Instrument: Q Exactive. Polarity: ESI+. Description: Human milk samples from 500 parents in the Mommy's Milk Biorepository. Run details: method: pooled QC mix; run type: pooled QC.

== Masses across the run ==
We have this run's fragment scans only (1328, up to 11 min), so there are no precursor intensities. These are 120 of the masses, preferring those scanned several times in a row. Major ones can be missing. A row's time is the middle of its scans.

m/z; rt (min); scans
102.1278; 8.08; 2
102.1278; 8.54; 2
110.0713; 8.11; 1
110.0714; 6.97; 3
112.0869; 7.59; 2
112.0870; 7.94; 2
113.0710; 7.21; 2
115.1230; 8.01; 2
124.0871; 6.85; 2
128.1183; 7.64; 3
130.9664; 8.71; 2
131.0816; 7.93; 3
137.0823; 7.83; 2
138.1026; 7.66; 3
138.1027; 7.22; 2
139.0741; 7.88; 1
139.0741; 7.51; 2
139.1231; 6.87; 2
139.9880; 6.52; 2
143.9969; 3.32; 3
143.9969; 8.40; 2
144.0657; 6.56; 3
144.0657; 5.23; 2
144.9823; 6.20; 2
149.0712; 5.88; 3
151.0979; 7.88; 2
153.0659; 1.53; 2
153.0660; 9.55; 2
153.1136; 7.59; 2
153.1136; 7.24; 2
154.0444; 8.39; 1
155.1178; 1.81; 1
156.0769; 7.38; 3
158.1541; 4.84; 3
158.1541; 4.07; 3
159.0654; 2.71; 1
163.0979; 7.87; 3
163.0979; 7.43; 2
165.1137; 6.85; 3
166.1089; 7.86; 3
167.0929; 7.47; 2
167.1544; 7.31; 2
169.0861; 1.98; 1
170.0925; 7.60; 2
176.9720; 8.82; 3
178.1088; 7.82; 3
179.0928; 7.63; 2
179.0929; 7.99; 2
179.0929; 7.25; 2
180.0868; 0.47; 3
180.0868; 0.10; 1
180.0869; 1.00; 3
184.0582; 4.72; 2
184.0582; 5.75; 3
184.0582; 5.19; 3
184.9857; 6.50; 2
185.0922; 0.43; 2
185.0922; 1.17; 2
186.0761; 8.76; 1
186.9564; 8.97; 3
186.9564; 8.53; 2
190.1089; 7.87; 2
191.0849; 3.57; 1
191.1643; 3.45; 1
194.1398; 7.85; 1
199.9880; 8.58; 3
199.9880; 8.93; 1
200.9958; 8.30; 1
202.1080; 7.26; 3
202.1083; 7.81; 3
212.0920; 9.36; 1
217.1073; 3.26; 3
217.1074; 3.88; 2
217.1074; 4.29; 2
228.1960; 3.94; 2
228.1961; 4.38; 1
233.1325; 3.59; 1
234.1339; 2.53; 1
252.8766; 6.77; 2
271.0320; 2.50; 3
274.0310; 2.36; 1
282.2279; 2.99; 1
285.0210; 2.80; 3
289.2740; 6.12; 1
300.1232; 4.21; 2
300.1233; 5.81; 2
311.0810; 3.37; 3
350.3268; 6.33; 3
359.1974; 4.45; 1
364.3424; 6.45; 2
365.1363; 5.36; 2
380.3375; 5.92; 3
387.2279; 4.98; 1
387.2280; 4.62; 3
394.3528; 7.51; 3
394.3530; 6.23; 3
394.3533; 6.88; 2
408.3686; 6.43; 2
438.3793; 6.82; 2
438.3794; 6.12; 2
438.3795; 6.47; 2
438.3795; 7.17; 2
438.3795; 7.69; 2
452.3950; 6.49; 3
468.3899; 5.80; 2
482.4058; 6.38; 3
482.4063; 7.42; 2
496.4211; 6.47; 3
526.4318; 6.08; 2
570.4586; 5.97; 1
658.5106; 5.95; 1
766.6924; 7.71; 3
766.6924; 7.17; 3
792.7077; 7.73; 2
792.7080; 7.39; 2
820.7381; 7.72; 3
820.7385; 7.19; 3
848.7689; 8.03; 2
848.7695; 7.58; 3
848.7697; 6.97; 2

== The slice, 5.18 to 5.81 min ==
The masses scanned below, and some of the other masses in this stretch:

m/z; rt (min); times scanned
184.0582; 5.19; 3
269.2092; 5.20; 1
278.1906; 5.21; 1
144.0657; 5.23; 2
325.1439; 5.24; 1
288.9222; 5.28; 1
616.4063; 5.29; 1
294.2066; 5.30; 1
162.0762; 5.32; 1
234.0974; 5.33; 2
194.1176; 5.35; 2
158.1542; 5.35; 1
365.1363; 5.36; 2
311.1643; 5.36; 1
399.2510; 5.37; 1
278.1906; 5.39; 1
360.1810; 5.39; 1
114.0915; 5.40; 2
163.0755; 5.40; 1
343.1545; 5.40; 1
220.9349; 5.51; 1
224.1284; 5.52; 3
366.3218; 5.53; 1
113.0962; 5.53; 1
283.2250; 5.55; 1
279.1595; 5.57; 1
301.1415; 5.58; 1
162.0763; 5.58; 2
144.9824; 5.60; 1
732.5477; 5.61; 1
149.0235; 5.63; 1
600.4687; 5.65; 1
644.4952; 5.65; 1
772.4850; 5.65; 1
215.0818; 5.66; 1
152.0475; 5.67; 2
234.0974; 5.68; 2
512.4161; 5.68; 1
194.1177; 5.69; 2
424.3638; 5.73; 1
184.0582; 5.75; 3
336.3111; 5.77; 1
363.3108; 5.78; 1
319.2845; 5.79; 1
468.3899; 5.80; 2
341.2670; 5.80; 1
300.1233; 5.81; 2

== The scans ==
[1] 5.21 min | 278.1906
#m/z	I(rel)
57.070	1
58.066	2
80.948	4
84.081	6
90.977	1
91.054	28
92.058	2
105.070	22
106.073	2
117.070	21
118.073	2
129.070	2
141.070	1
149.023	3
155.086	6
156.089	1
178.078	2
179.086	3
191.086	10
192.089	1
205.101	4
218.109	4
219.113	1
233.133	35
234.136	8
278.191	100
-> The ion is C20H24N+. Estimated probability 1.00. Likely class: Dibenzocycloheptenes.

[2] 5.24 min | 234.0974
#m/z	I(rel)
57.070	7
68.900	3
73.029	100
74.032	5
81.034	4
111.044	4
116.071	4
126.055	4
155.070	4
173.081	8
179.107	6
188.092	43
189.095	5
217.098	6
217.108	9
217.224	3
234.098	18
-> The ion is C9H16NO6+. Estimated probability 0.97.
Candidates for C9H15NO6 [M+H]+, with the chance of each: 2-[bis(2-formyloxyethyl)amino]ethyl formate, O=COCCN(CCOC=O)CCOC=O: 0.17; 2-[(1-carboxy-2-methylpropyl)amino]butanedioic acid, CC(C)C(NC(CC(=O)O)C(=O)O)C(=O)O: 0.04; 2-[[(1S)-1-carboxyethyl]amino]hexanedioic acid, CC(NC(CCCC(=O)O)C(=O)O)C(=O)O: 0.03; none of these: 0.76

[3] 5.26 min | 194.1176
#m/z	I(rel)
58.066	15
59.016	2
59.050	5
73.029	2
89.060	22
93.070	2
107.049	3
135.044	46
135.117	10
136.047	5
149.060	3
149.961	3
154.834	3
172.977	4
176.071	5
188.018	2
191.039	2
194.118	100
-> The ion is C11H16NO2+. Estimated probability 0.99.
Candidates, with the chance of each: (3-carboxyphenyl)methyl-trimethylazanium, C[N+](C)(C)Cc1cccc(C(=O)O)c1 as [M]+: 0.22; (4-carboxyphenyl)methyl-trimethylazanium, C[N+](C)(C)Cc1ccc(C(=O)O)cc1 as [M]+: 0.17; 1,3-Benzodioxolylbutanamine, CCC(N)Cc1ccc2c(c1)OCO2 as [M+H]+: 0.11; C[N+](C)(C)CC(=O)c1ccc(O)cc1 as [M]+ (in silico): 0.03; none of these: 0.47

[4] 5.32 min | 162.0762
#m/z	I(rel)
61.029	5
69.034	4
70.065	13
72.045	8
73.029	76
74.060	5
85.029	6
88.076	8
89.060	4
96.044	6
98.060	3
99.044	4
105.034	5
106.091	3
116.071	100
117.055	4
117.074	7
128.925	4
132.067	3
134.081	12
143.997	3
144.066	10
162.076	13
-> The ion is C6H12NO4+. Estimated probability 1.00.

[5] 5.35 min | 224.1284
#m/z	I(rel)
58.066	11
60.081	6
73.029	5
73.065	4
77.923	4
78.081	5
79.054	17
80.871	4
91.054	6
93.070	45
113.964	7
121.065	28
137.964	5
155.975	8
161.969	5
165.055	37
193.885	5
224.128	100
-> The ion is C12H18NO3+. Estimated probability 1.00.
Candidates for C12H18NO3 [M]+, with the chance of each: tyrosine betaine, C[N+](C)(C)C(Cc1ccc(O)cc1)C(=O)O: 0.10; C[N+](C)(C)CC(OC(=O)O)c1ccccc1 (in silico): 0.05; none of these: 0.85

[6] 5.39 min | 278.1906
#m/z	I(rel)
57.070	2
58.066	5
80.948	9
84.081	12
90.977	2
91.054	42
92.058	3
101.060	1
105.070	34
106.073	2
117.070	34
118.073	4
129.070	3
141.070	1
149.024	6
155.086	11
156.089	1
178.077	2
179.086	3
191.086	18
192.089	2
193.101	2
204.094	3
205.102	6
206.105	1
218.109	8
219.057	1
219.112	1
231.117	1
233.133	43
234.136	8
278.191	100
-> The ion is C20H24N+. Estimated probability 1.00. Likely class: Dibenzocycloheptenes.

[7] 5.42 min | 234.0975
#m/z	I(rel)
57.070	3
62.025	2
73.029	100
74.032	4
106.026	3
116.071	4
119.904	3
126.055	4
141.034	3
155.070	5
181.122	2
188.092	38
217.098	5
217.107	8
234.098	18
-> The ion is C9H16NO6+. Estimated probability 0.99. Likely class: Carboxylic acids and derivatives.
Candidates for C9H15NO6 [M+H]+, with the chance of each: 2-[bis(2-formyloxyethyl)amino]ethyl formate, O=COCCN(CCOC=O)CCOC=O: 0.42; 3-[bis(2-formyloxyethyl)amino]propanoic acid, O=COCCN(CCOC=O)CCC(=O)O: 0.05; 3-[bis(2-carboxyethyl)amino]propanoic acid, O=C(O)CCN(CCC(=O)O)CCC(=O)O: 0.04; none of these: 0.49

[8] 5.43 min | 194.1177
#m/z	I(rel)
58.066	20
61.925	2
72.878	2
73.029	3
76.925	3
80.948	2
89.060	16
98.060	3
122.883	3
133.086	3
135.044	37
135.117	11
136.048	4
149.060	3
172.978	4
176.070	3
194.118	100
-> The ion is C11H16NO2+. Estimated probability 0.99.
Candidates, with the chance of each: (3-carboxyphenyl)methyl-trimethylazanium, C[N+](C)(C)Cc1cccc(C(=O)O)c1 as [M]+: 0.22; (4-carboxyphenyl)methyl-trimethylazanium, C[N+](C)(C)Cc1ccc(C(=O)O)cc1 as [M]+: 0.17; 1,3-Benzodioxolylbutanamine, CCC(N)Cc1ccc2c(c1)OCO2 as [M+H]+: 0.11; C[N+](C)(C)CC(=O)c1ccc(O)cc1 as [M]+ (in silico): 0.03; none of these: 0.47

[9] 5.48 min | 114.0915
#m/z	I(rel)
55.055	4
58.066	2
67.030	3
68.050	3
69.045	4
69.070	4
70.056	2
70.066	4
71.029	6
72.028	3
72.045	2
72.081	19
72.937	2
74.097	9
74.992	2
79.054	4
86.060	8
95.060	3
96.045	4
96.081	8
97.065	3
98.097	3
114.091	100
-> The ion is C6H12NO+. Estimated probability 1.00.

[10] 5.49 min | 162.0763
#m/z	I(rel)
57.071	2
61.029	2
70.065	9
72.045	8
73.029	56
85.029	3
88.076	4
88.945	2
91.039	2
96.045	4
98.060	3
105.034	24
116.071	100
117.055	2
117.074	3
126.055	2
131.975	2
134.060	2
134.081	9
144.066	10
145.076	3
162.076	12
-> The ion is C6H12NO4+. Estimated probability 1.00.

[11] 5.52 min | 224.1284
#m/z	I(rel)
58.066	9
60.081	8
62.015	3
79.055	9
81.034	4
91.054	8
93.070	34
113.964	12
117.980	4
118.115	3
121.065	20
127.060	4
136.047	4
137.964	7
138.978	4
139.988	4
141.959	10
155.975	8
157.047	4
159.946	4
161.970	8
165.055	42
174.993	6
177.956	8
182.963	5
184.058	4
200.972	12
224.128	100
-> The ion is C12H18NO3+. Estimated probability 1.00.

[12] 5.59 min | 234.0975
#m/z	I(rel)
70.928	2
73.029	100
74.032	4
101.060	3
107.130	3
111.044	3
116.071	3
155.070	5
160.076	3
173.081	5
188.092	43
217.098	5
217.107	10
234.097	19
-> The ion is C9H16NO6+. Estimated probability 0.99. Likely class: Carboxylic acids and derivatives.
Candidates for C9H15NO6 [M+H]+, with the chance of each: 2-[bis(2-formyloxyethyl)amino]ethyl formate, O=COCCN(CCOC=O)CCOC=O: 0.42; 3-[bis(2-formyloxyethyl)amino]propanoic acid, O=COCCN(CCOC=O)CCC(=O)O: 0.05; 3-[bis(2-carboxyethyl)amino]propanoic acid, O=C(O)CCN(CCC(=O)O)CCC(=O)O: 0.04; none of these: 0.49

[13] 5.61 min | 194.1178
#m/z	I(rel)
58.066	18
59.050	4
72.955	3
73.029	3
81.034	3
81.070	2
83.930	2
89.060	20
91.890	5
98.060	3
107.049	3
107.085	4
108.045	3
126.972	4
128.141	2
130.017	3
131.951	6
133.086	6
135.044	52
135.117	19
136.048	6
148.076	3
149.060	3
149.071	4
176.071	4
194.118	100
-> The ion is C11H16NO2+. Estimated probability 0.99.
Candidates, with the chance of each: (3-carboxyphenyl)methyl-trimethylazanium, C[N+](C)(C)Cc1cccc(C(=O)O)c1 as [M]+: 0.22; (4-carboxyphenyl)methyl-trimethylazanium, C[N+](C)(C)Cc1ccc(C(=O)O)cc1 as [M]+: 0.17; 1,3-Benzodioxolylbutanamine, CCC(N)Cc1ccc2c(c1)OCO2 as [M+H]+: 0.11; C[N+](C)(C)CC(=O)c1ccc(O)cc1 as [M]+ (in silico): 0.03; none of these: 0.47

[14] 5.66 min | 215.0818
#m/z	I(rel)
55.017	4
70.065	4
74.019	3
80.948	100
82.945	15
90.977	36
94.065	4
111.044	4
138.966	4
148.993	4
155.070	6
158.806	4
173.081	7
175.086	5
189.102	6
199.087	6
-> No annotation.

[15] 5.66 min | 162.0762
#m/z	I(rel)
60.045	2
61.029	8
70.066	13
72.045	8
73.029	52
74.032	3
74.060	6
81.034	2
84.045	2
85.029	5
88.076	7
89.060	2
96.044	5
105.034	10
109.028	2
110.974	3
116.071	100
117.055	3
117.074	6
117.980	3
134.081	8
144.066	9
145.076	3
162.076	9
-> The ion is C6H12NO4+. Estimated probability 1.00.

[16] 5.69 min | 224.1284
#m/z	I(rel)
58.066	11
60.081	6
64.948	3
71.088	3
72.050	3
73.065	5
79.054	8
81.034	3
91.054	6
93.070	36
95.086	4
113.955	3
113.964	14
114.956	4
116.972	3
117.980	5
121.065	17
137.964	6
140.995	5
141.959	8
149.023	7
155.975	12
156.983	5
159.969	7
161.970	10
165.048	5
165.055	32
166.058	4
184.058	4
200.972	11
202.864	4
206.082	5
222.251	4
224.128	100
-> The ion is C12H18NO3+. Estimated probability 1.00.

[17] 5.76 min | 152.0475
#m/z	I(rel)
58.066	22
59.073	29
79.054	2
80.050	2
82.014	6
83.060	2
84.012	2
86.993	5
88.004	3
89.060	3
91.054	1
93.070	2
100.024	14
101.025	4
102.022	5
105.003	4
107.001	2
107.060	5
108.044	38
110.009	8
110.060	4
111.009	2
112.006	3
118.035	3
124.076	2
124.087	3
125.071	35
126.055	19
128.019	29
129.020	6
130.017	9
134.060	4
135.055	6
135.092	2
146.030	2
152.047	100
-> The ion is C6H11KNO+. This ion alone may not settle the call.

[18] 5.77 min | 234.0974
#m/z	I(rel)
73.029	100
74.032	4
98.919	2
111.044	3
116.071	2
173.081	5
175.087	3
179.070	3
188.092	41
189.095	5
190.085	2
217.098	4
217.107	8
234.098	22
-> The ion is C9H16NO6+. Estimated probability 0.99. Likely class: Carboxylic acids and derivatives.
Candidates for C9H15NO6 [M+H]+, with the chance of each: 2-[bis(2-formyloxyethyl)amino]ethyl formate, O=COCCN(CCOC=O)CCOC=O: 0.42; 3-[bis(2-formyloxyethyl)amino]propanoic acid, O=COCCN(CCOC=O)CCC(=O)O: 0.05; 3-[bis(2-carboxyethyl)amino]propanoic acid, O=C(O)CCN(CCC(=O)O)CCC(=O)O: 0.04; none of these: 0.49

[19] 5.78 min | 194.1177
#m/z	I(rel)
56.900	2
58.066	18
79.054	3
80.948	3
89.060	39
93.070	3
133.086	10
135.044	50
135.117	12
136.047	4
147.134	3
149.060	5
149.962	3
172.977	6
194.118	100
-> Losses from the precursor: C3H9N to 135.044. Best ion formula, uncertain: C11H16NO2+. Estimated probability 0.80.

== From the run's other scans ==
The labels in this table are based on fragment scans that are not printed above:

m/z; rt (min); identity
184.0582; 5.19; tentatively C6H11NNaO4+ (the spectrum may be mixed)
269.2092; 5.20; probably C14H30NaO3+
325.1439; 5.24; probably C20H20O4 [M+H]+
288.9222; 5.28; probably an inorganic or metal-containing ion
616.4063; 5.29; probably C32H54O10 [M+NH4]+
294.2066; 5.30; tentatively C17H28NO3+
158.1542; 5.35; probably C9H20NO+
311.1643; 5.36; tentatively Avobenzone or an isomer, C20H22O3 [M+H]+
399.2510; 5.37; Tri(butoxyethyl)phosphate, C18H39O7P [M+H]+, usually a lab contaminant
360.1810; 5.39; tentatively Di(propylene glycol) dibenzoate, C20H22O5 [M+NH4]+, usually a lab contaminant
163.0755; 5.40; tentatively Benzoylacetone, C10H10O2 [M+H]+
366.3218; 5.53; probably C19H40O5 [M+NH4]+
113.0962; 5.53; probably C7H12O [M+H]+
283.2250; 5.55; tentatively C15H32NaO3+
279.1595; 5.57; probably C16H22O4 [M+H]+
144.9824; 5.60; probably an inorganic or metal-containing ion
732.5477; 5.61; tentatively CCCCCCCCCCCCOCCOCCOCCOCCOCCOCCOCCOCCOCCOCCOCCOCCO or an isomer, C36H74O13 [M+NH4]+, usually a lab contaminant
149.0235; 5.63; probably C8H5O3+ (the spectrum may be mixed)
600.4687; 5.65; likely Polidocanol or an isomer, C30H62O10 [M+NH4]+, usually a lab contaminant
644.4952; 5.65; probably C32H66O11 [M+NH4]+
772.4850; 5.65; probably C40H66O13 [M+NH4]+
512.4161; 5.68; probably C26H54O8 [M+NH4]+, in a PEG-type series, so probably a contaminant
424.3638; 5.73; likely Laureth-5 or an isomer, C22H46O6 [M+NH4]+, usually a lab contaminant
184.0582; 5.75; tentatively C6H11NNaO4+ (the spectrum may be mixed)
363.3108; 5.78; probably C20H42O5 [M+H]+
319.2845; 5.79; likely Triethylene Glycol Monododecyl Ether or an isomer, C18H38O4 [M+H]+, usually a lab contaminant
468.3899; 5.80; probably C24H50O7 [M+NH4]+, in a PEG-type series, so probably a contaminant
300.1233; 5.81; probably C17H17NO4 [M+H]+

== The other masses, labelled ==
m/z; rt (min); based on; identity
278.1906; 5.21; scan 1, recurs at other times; C20H24N+ (perhaps background, or a peak's tail)
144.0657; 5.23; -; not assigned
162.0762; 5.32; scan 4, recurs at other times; C6H12NO4+ (perhaps background, or a peak's tail)
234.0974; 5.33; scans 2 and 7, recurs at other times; C9H16NO6+ (perhaps background, or a peak's tail)
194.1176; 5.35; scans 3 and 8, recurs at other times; C11H16NO2+ (perhaps background, or a peak's tail)
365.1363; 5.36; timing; probably [M+Na]+ of the molecule that gives 360.1810 (tentatively Di(propylene glycol) dibenzoate), usually a lab contaminant
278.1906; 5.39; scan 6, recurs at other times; C20H24N+ (perhaps background, or a peak's tail)
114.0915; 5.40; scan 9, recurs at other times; C6H12NO+ (perhaps background, or a peak's tail)
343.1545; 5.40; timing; probably [M+H]+ of the molecule that gives 360.1810 (tentatively Di(propylene glycol) dibenzoate), usually a lab contaminant
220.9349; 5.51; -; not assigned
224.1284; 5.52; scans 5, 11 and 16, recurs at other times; C12H18NO3+ (perhaps background, or a peak's tail)
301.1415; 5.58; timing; probably [M+Na]+ of the molecule that gives 279.1595 (C16H22O4)
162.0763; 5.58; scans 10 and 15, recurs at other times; C6H12NO4+ (perhaps background, or a peak's tail)
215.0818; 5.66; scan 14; not assigned
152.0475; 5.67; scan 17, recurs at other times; probably C6H11KNO+ (perhaps background, or a peak's tail)
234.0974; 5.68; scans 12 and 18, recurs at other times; C9H16NO6+ (perhaps background, or a peak's tail)
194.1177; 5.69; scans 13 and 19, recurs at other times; C11H16NO2+ (perhaps background, or a peak's tail)
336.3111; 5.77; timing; probably [M+NH4]+ of the molecule that gives 319.2845 (likely Triethylene Glycol Monododecyl Ether or an isomer), usually a lab contaminant
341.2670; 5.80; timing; probably [M+Na]+ of the molecule that gives 319.2845 (likely Triethylene Glycol Monododecyl Ether or an isomer), usually a lab contaminant

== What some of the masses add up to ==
- At 5.39 min, 3 masses probably come from one molecule, tentatively Di(propylene glycol) dibenzoate (C20H22O5), usually a lab contaminant: 360.1810 [M+NH4]+, 343.1545 [M+H]+ and 365.1363 [M+Na]+.
- At 5.57 min, 2 masses probably come from one molecule, C16H22O4: 279.1595 [M+H]+ and 301.1415 [M+Na]+.
- At 5.79 min, 3 masses probably come from one molecule, likely Triethylene Glycol Monododecyl Ether or an isomer (C18H38O4), usually a lab contaminant: 319.2845 [M+H]+, 341.2670 [M+Na]+ and 336.3111 [M+NH4]+.